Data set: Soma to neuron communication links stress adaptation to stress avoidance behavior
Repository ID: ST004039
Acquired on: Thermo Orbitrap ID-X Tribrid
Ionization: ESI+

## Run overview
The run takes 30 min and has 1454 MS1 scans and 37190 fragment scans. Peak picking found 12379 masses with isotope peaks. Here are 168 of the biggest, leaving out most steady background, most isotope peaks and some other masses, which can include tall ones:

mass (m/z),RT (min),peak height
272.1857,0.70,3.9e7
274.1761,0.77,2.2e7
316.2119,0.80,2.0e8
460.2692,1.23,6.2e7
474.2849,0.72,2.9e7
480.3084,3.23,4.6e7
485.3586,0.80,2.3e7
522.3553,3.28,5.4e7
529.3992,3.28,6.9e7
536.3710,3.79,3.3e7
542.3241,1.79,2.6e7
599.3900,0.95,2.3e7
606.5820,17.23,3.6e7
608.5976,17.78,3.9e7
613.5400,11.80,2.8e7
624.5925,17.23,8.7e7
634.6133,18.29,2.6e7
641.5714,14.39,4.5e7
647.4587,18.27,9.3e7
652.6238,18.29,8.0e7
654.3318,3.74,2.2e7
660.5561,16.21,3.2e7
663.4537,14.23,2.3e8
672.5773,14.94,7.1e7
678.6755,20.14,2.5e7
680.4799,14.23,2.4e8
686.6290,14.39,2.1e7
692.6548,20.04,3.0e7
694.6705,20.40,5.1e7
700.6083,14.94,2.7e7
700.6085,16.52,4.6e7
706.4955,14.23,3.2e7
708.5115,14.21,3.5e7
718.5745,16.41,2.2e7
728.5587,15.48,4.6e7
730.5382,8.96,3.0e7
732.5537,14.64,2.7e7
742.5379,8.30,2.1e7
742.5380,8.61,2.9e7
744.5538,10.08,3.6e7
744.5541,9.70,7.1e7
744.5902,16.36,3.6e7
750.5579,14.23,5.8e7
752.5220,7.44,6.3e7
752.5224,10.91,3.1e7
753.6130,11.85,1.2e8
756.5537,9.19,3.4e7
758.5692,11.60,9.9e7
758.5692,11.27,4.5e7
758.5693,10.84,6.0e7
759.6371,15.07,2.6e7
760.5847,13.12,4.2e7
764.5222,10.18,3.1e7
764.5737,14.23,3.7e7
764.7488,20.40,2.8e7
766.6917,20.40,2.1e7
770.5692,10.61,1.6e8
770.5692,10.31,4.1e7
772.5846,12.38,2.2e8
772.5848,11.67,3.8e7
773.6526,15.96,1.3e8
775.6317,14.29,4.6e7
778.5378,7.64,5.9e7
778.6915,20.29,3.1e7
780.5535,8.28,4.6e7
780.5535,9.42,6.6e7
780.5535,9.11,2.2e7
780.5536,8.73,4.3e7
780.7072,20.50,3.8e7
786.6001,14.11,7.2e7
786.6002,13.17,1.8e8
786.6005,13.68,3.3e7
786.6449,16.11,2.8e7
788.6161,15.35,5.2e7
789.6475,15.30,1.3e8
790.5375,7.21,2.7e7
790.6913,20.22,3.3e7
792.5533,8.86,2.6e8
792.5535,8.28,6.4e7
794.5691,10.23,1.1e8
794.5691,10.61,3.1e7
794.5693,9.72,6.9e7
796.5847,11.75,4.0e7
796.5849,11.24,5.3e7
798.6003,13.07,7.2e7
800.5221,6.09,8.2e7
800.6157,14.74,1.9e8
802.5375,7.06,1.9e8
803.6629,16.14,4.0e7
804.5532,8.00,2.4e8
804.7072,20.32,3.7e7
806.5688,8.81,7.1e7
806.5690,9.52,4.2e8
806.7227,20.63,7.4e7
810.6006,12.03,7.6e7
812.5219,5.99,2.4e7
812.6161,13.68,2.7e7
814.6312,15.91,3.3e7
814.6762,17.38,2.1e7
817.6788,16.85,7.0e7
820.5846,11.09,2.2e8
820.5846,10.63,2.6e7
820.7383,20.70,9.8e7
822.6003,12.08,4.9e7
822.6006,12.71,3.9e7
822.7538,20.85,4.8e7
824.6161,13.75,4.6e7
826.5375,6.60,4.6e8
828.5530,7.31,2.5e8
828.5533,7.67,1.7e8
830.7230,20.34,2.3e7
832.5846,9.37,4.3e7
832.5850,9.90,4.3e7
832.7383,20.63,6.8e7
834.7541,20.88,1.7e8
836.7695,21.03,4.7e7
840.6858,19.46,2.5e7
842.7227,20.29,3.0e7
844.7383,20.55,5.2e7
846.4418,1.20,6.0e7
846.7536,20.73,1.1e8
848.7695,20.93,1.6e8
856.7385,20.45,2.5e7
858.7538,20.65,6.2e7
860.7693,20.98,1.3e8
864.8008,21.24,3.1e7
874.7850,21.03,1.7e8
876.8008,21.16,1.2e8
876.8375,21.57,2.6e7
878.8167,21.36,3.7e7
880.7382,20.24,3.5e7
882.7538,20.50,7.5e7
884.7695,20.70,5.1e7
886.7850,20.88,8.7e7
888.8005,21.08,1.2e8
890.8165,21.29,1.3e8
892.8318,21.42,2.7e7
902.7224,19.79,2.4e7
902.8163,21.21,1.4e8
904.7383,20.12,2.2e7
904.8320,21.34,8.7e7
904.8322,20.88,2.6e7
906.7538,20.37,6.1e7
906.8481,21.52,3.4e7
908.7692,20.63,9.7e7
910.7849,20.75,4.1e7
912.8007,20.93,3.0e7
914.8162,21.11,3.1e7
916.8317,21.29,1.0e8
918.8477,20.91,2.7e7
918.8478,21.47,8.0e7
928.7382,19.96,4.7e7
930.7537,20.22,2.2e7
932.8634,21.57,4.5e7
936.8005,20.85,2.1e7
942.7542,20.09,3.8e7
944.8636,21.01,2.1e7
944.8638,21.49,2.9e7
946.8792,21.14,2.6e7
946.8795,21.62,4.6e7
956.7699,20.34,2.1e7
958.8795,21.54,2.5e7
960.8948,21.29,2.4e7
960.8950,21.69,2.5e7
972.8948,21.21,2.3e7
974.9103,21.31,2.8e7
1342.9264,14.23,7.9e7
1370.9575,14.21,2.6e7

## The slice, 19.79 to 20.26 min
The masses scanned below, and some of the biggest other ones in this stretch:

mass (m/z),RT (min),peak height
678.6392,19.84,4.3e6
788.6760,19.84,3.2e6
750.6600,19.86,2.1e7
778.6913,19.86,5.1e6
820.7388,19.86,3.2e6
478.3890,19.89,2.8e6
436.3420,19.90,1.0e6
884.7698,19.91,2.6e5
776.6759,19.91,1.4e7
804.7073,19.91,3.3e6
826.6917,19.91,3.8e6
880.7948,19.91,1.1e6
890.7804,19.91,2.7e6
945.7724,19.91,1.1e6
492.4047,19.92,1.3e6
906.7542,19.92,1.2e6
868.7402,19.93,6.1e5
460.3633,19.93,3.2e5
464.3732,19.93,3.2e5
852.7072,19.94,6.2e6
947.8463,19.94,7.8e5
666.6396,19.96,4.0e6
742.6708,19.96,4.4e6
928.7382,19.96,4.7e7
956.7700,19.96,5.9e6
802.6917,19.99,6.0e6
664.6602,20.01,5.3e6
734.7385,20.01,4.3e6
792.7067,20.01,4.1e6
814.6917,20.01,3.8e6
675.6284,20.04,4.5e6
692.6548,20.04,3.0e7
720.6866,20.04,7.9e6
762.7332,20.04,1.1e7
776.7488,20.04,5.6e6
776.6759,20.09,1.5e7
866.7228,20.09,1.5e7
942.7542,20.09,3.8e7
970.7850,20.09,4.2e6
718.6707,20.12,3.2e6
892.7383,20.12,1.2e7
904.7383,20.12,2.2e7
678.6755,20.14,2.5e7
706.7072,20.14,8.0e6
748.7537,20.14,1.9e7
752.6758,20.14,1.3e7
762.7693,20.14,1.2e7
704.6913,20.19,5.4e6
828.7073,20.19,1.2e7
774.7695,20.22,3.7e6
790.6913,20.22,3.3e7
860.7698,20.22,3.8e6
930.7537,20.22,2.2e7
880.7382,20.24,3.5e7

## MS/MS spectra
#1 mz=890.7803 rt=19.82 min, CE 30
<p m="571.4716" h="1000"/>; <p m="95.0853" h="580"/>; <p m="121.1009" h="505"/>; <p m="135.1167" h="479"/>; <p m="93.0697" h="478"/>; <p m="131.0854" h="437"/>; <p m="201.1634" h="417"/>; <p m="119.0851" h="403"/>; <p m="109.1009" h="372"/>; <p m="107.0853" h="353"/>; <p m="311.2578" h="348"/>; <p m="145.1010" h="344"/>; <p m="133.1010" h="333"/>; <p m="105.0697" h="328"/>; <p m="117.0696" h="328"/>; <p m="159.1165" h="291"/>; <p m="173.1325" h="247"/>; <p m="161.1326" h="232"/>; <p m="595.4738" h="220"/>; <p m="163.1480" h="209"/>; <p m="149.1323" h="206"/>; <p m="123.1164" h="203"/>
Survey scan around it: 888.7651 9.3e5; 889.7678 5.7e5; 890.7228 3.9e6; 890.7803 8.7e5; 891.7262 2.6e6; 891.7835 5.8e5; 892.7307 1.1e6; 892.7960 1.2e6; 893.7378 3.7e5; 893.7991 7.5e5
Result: Tentative composition C55H104NO7+. The spectrum may be mixed.
Peaks: 93.0697: C7H9+; 95.0853: C7H11+; 105.0697: C8H9+; 107.0853: C8H11+; 109.1009: C8H13+; 117.0696: C9H9+; 119.0851: C9H11+; 121.1009: C9H13+; 123.1164: C9H15+; 131.0854: C10H11+; 133.1010: C10H13+; 135.1167: C10H15+; 145.1010: C11H13+; 149.1323: C11H17+; 159.1165: C12H15+; 161.1326: C12H17+; 163.1480: C12H19+; 173.1325: C13H17+; 201.1634: C15H21+; 311.2578: C19H35O3+

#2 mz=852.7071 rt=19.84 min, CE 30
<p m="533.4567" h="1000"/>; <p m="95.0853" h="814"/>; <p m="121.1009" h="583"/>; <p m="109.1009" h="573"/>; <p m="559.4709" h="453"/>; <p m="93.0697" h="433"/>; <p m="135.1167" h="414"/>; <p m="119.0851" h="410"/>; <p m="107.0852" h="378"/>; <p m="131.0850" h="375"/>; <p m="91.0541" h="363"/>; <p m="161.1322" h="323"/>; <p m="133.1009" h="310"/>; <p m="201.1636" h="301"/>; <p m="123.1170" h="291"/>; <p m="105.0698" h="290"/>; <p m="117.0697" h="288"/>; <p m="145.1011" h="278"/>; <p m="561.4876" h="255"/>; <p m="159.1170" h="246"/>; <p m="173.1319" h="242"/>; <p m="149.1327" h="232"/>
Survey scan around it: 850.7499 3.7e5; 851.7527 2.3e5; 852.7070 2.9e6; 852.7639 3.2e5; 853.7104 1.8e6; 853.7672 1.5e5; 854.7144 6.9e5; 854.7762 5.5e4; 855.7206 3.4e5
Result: [M+NH4]+ of TG 51:7, C54H90O6 (rule-based lipid annotation).
Peaks: 91.0541: C7H7+; 93.0697: C7H9+; 95.0853: C7H11+; 105.0698: C8H9+; 107.0852: C8H11+; 109.1009: C8H13+; 117.0697: C9H9+; 119.0851: C9H11+; 121.1009: C9H13+; 123.1170: C9H15+; 131.0850: C10H11+; 133.1009: C10H13+; 135.1167: C10H15+; 145.1011: C11H13+; 149.1327: C11H17+; 159.1170: C12H15+; 161.1322: C12H17+; 173.1319: C13H17+; 201.1636: C15H21+; 533.4567: C34H61O4+; 559.4709: C36H63O4+; 561.4876: C36H65O4+

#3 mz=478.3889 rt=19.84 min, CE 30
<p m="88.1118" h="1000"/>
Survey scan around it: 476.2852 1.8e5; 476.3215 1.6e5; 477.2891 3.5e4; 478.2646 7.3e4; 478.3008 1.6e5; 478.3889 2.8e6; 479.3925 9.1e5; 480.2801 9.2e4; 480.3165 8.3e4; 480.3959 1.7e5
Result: Composition C29H52NO4+; not identified further. Likely class: Steroids and steroid derivatives.
Peaks: 88.1118: C5H14N+

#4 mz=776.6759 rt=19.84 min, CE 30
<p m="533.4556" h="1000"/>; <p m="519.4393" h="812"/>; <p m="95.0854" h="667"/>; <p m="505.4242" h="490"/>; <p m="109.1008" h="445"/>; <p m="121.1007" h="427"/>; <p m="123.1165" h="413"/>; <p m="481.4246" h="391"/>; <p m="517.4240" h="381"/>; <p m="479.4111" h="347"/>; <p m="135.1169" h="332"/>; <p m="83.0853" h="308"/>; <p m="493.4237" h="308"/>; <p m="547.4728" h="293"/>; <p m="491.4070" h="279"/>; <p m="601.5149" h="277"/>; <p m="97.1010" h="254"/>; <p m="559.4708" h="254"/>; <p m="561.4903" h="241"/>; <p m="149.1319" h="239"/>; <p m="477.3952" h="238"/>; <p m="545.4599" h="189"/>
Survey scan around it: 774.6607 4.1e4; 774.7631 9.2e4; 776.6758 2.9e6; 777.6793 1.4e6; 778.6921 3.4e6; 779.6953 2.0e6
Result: [M+NH4]+ of TG 45:3, C48H86O6 (rule-based lipid annotation). Only the total of carbons and double bonds is known.
Peaks: 83.0853: C6H11+; 95.0854: C7H11+; 97.1010: C7H13+; 109.1008: C8H13+; 121.1007: C9H13+; 123.1165: C9H15+; 135.1169: C10H15+; 149.1319: C11H17+; 481.4246: C30H57O4+; 493.4237: C31H57O4+; 505.4242: C32H57O4+; 517.4240: C33H57O4+; 519.4393: C33H59O4+; 533.4556: C34H61O4+; 559.4708: C36H63O4+

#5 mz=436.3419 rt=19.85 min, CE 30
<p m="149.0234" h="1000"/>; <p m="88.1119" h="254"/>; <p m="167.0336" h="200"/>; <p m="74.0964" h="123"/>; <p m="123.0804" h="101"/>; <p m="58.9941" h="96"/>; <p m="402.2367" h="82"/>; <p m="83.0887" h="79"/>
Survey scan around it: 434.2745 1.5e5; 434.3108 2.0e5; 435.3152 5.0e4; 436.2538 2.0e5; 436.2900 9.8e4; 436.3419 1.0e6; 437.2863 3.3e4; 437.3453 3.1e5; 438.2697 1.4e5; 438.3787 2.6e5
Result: Composition C26H46NO4+; not identified further. Likely class: Benzene and substituted derivatives.
Peaks: 123.0804: C8H11O+; 149.0234: C8H5O3+; 167.0336: C8H7O4+

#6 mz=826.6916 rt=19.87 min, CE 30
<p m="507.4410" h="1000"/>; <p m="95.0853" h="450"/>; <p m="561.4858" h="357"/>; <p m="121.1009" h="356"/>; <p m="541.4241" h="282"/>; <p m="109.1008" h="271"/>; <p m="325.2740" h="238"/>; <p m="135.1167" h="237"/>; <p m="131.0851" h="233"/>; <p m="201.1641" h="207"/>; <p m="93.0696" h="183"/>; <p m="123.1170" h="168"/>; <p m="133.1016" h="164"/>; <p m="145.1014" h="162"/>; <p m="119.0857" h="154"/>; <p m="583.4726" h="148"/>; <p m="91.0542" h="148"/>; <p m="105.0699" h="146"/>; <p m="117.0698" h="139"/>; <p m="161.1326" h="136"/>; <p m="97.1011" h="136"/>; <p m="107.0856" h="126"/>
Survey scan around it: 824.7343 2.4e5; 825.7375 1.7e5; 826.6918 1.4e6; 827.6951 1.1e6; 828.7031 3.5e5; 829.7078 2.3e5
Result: triacylglycerol; TG 49:6; C52H88O6; [M+NH4]+. Sum composition; the individual chains are not resolved.
Peaks: 91.0542: C7H7+; 93.0696: C7H9+; 95.0853: C7H11+; 97.1011: C7H13+; 105.0699: C8H9+; 107.0856: C8H11+; 109.1008: C8H13+; 117.0698: C9H9+; 119.0857: C9H11+; 121.1009: C9H13+; 123.1170: C9H15+; 131.0851: C10H11+; 133.1016: C10H13+; 135.1167: C10H15+; 145.1014: C11H13+; 161.1326: C12H17+; 201.1641: C15H21+; 325.2740: C20H37O3+; 507.4410: C32H59O4+; 541.4241: C35H57O4+; 561.4858: C36H65O4+; 583.4726: C38H63O4+

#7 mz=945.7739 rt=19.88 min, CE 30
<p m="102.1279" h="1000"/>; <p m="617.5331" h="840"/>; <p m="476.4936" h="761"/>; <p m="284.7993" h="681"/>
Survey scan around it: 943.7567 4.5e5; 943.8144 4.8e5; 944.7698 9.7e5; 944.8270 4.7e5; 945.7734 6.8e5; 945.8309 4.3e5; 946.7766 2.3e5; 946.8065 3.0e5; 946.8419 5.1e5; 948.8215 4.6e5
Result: Tentative composition C61H102NO6+. The selected precursor is its M+1 isotope peak.

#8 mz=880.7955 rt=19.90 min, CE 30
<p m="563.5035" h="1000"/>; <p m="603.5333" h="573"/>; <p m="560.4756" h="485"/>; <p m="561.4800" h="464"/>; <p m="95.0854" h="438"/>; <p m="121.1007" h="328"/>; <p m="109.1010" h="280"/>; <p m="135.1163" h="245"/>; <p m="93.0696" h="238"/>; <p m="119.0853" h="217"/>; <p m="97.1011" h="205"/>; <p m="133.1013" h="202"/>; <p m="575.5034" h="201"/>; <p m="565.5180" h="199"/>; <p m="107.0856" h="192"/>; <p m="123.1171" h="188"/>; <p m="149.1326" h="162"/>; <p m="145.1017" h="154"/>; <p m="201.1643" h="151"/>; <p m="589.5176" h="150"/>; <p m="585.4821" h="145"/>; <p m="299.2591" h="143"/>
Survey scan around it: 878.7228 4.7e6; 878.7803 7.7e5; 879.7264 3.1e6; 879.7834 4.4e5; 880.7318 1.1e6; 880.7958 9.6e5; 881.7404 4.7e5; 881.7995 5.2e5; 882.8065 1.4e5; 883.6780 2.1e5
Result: Small ions: 149.1326 C11H17+, 135.1163 C10H15+, 133.1013 C10H13+, 123.1171 C9H15+, 121.1007 C9H13+, 119.0853 C9H11+, 109.1010 C8H13+, 107.0856 C8H11+, 97.1011 C7H13+, 95.0854 C7H11+, 93.0696 C7H9+. The spectrum may be mixed.

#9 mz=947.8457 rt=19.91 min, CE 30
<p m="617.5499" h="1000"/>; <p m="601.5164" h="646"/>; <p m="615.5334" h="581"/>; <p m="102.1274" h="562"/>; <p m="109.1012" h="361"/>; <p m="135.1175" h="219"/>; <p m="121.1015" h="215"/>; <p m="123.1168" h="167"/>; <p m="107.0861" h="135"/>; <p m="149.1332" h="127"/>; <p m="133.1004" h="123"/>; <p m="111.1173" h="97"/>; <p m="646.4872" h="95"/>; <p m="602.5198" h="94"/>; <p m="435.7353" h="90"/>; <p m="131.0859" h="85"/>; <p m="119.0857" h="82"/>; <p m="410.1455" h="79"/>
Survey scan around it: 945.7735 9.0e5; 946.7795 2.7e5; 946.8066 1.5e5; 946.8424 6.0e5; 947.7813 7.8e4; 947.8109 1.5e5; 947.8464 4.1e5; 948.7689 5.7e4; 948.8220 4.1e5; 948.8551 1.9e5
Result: Small ions: 123.1168 C9H15+, 119.0857 C9H11+, 109.1012 C8H13+, 102.1274 C6H16N+.

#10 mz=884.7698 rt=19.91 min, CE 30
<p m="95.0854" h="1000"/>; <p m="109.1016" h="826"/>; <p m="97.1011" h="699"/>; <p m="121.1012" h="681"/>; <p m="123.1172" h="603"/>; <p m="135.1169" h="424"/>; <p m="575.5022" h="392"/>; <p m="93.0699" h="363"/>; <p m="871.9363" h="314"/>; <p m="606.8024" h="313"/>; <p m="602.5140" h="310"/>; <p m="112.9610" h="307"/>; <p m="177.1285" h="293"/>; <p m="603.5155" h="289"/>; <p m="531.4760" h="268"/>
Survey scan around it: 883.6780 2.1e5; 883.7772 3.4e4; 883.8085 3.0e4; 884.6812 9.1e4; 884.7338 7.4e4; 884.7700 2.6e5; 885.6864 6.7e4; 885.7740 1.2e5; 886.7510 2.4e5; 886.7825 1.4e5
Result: Composition C56H102NO6+; not identified further. Likely class: Glycerolipids.
Peaks: 93.0699: C7H9+; 95.0854: C7H11+; 97.1011: C7H13+; 109.1016: C8H13+; 121.1012: C9H13+; 123.1172: C9H15+; 135.1169: C10H15+; 531.4760: C35H63O3+; 575.5022: C37H67O4+; 602.5140: C38H68NO4+

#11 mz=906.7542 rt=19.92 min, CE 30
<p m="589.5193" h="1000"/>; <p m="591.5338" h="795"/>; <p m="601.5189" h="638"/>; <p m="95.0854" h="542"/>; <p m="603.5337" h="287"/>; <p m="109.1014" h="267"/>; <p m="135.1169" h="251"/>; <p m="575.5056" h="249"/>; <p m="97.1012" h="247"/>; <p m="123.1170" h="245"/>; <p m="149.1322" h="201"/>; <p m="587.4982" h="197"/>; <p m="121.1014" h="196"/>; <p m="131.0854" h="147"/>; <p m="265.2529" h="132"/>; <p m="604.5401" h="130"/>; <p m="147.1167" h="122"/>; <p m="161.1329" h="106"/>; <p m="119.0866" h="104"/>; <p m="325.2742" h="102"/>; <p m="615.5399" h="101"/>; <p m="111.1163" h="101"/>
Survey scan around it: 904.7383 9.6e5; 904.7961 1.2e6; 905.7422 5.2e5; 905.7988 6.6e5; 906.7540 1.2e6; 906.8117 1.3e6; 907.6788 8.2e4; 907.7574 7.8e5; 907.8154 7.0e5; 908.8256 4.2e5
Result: Composition C58H100NO6+; not identified further. Likely class: Glycerolipids.
Peaks: 95.0854: C7H11+; 97.1012: C7H13+; 109.1014: C8H13+; 111.1163: C8H15+; 121.1014: C9H13+; 123.1170: C9H15+; 131.0854: C10H11+; 135.1169: C10H15+; 147.1167: C11H15+; 149.1322: C11H17+; 161.1329: C12H17+; 265.2529: C18H33O+; 575.5056: C40H65NO+•; 589.5193: C38H69O4+; 591.5338: C38H71O4+; 601.5189: C39H69O4+; 603.5337: C39H71O4+; 604.5401: C39H72O4+•

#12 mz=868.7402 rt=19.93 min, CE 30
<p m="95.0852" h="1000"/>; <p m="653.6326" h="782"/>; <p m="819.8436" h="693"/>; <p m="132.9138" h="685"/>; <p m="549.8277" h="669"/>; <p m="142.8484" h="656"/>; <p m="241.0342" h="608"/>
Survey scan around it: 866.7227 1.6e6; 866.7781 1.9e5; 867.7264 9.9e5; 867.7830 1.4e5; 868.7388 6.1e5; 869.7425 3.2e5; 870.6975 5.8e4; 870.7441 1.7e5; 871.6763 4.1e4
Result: Composition C55H98NO6+; not identified further. This scan alone may not settle the call. Much of the strong signal is not assigned to this ion.

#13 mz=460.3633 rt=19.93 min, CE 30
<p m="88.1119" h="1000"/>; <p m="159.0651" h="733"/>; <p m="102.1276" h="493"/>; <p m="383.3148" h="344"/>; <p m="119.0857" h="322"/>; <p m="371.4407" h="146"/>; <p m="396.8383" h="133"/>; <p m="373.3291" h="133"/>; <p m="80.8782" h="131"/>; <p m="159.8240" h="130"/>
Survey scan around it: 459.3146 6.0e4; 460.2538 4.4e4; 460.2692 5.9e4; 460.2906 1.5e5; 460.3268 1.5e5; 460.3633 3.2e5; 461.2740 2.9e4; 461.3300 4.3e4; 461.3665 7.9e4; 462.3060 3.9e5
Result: Composition C25H50NO6+; not identified further.
Peaks: 119.0857: C9H11+; 159.0651: C7H11O4+; 383.3148: C23H43O4+ (C2H7NO2 lost)

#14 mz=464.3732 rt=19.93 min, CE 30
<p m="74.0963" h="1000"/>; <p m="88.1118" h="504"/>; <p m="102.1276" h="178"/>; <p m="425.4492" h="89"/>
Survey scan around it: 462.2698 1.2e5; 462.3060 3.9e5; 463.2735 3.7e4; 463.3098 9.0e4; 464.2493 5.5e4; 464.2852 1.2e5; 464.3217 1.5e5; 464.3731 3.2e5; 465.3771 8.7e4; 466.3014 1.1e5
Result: Composition C28H50NO4+; not identified further.
Peaks: 74.0963: C4H12N+; 88.1118: C5H14N+; 102.1276: C6H16N+

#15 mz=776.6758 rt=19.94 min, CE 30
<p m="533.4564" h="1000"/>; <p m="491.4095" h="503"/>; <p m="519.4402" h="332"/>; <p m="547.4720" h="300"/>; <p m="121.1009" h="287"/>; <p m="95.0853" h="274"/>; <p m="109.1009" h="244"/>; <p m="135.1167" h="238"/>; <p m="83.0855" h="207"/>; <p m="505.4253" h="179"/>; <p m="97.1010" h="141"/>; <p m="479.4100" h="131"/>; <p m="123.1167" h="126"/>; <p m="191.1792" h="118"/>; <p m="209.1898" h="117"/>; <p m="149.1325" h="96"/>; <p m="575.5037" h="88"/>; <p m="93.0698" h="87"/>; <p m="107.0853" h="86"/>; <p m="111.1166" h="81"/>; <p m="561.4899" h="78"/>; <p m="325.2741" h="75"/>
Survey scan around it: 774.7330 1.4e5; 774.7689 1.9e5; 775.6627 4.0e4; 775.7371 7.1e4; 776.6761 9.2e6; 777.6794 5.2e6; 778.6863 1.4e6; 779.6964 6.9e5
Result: Lipid: TG 45:3 (C48H86O6, [M+NH4]+).
Peaks: 83.0855: C6H11+; 93.0698: C7H9+; 95.0853: C7H11+; 97.1010: C7H13+; 107.0853: C8H11+; 109.1009: C8H13+; 111.1166: C8H15+; 121.1009: C9H13+; 123.1167: C9H15+; 135.1167: C10H15+; 149.1325: C11H17+; 191.1792: C14H23+; 209.1898: C14H25O+; 325.2741: C20H37O3+; 479.4100: C30H55O4+; 491.4095: C31H55O4+; 505.4253: C32H57O4+; 519.4402: C33H59O4+; 533.4564: C34H61O4+; 547.4720: C35H63O4+; 575.5037: C37H67O4+

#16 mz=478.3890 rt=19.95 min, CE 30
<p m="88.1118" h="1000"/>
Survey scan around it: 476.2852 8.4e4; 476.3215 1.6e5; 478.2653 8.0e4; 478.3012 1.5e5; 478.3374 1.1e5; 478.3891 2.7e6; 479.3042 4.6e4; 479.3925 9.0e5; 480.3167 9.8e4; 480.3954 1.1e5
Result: Composition C29H52NO4+; not identified further.
Peaks: 88.1118: C5H14N+

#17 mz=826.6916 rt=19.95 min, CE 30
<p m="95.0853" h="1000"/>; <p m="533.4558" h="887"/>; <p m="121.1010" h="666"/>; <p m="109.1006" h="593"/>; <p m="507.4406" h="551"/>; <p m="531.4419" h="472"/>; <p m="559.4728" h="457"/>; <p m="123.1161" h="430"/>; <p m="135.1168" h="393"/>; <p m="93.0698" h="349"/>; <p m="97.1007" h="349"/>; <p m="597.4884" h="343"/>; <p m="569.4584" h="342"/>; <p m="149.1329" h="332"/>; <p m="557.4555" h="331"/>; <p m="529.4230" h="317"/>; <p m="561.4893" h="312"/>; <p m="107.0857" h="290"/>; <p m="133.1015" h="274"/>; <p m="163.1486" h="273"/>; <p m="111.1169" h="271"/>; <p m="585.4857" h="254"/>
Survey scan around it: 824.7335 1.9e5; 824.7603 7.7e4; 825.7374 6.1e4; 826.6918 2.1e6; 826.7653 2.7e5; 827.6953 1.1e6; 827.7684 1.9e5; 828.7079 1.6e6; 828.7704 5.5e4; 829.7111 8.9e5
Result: Composition C52H92NO6+; not identified further. Likely class: Glycerolipids.
Peaks: 93.0698: C7H9+; 95.0853: C7H11+; 97.1007: C7H13+; 107.0857: C8H11+; 109.1006: C8H13+; 111.1169: C8H15+; 121.1010: C9H13+; 123.1161: C9H15+; 133.1015: C10H13+; 135.1168: C10H15+; 149.1329: C11H17+; 163.1486: C12H19+; 507.4406: C32H59O4+; 529.4230: C34H57O4+; 533.4558: C34H61O4+; 557.4555: C36H61O4+; 559.4728: C36H63O4+; 561.4893: C39H63NO+•; 585.4857: C38H65O4+; 597.4884: C39H65O4+

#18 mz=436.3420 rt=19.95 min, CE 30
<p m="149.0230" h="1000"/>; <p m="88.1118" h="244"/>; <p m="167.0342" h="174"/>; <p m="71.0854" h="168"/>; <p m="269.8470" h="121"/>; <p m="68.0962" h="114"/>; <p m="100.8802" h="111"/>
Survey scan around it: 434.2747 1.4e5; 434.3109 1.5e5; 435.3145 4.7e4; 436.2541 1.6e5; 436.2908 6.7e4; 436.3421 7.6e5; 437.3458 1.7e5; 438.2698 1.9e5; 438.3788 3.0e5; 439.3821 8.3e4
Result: Composition C26H46NO4+; not identified further. Likely class: Benzene and substituted derivatives.
Peaks: 71.0854: C5H11+; 149.0230: C8H5O3+; 167.0342: C8H7O4+

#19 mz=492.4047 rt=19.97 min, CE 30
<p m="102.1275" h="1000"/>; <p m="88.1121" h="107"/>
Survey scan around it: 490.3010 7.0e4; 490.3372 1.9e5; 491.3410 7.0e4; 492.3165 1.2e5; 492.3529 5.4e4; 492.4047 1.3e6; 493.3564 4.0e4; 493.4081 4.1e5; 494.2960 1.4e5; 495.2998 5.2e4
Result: Tentative composition C30H54NO4+.
Peaks: 88.1121: C5H14N+; 102.1275: C6H16N+

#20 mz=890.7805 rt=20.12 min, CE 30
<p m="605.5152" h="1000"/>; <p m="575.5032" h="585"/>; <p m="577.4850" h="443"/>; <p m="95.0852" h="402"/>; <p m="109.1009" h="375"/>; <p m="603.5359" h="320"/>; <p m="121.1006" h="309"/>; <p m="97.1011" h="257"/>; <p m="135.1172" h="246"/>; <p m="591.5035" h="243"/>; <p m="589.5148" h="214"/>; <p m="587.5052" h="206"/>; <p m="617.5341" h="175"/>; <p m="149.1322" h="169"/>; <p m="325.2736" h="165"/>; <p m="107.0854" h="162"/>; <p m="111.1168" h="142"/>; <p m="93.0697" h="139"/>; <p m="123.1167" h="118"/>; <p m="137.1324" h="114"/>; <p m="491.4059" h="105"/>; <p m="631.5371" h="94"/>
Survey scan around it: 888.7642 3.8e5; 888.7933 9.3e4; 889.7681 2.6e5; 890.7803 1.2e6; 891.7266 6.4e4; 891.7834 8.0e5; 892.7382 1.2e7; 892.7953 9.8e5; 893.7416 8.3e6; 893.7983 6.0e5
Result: Composition C55H104NO7+; not identified further.
Peaks: 93.0697: C7H9+; 95.0852: C7H11+; 97.1011: C7H13+; 107.0854: C8H11+; 109.1009: C8H13+; 111.1168: C8H15+; 121.1006: C9H13+; 123.1167: C9H15+; 135.1172: C10H15+; 137.1324: C10H17+; 149.1322: C11H17+; 325.2736: C20H37O3+; 575.5032: C37H67O4+; 617.5341: C36H73O7+

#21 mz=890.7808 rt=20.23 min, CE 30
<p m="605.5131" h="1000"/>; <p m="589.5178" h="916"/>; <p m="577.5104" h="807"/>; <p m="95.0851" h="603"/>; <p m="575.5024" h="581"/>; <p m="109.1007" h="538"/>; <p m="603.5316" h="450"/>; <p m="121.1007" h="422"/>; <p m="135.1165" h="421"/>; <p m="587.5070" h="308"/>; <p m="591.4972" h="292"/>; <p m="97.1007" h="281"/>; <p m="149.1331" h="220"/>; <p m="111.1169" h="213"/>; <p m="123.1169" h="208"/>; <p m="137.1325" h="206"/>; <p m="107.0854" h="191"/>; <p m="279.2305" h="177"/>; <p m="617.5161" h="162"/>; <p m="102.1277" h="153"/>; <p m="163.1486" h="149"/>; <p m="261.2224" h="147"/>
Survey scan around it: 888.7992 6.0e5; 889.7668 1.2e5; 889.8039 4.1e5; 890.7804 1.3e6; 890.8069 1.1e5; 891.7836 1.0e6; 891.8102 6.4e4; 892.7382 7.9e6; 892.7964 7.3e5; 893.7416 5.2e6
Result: Tentative composition C55H104NO7+.
Peaks: 95.0851: C7H11+; 97.1007: C7H13+; 107.0854: C8H11+; 109.1007: C8H13+; 111.1169: C8H15+; 121.1007: C9H13+; 123.1169: C9H15+; 135.1165: C10H15+; 137.1325: C10H17+; 149.1331: C11H17+; 163.1486: C12H19+; 279.2305: C18H31O2+; 575.5024: C37H67O4+; 589.5178: C38H69O4+; 591.4972: C37H67O5+; 605.5131: C38H69O5+

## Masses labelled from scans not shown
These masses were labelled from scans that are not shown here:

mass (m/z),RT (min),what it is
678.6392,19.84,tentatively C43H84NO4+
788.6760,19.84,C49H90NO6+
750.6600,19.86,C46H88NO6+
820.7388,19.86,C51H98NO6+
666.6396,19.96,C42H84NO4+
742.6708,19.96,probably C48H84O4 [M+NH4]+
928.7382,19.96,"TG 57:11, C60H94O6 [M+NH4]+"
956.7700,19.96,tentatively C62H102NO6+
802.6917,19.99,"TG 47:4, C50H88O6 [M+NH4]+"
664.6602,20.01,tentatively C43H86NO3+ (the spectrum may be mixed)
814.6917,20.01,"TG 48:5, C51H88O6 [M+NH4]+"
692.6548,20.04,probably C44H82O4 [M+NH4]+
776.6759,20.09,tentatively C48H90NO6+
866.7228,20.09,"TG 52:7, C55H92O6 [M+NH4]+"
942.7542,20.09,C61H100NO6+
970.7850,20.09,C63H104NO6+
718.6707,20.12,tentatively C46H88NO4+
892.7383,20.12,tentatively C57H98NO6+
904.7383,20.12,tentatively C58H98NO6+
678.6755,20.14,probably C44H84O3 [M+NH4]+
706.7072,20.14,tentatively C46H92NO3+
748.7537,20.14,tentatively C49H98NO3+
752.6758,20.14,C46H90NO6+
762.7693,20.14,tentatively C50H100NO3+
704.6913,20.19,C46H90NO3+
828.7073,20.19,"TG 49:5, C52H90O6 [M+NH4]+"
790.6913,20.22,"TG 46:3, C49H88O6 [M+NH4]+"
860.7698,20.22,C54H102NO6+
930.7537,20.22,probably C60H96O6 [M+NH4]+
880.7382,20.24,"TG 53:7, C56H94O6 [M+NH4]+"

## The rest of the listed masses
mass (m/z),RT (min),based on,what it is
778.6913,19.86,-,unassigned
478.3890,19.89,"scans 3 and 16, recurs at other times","C29H52NO4+ (perhaps background, or a peak's tail)"
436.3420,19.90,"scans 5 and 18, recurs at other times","C26H46NO4+ (perhaps background, or a peak's tail)"
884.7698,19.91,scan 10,C56H102NO6+
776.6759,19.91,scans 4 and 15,"TG 45:3, C48H86O6 [M+NH4]+"
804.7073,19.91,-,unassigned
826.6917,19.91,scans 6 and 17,"TG 49:6, C52H88O6 [M+NH4]+"
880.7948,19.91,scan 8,unassigned
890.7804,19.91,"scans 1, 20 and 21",tentatively C55H104NO7+ (the spectrum may be mixed)
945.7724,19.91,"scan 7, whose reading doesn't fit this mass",unassigned
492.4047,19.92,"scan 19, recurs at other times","tentatively C30H54NO4+ (perhaps background, or a peak's tail)"
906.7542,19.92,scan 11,C58H100NO6+
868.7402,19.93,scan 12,probably C55H98NO6+ (the spectrum may be mixed)
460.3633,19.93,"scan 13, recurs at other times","C25H50NO6+ (perhaps background, or a peak's tail)"
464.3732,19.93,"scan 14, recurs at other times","C28H50NO4+ (perhaps background, or a peak's tail)"
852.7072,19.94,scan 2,"TG 51:7, C54H90O6 [M+NH4]+"
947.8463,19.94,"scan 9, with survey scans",probably an isotope peak of 946.8426
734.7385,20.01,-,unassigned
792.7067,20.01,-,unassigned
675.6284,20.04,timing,probably [M+H]+ of the molecule that gives 692.6548 (C44H82O4)
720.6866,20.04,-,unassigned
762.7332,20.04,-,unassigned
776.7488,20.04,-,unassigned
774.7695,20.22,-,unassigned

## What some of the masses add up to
- At 20.04 min, 2 masses probably come from one molecule, C44H82O4: 692.6548 [M+NH4]+ and 675.6284 [M+H]+.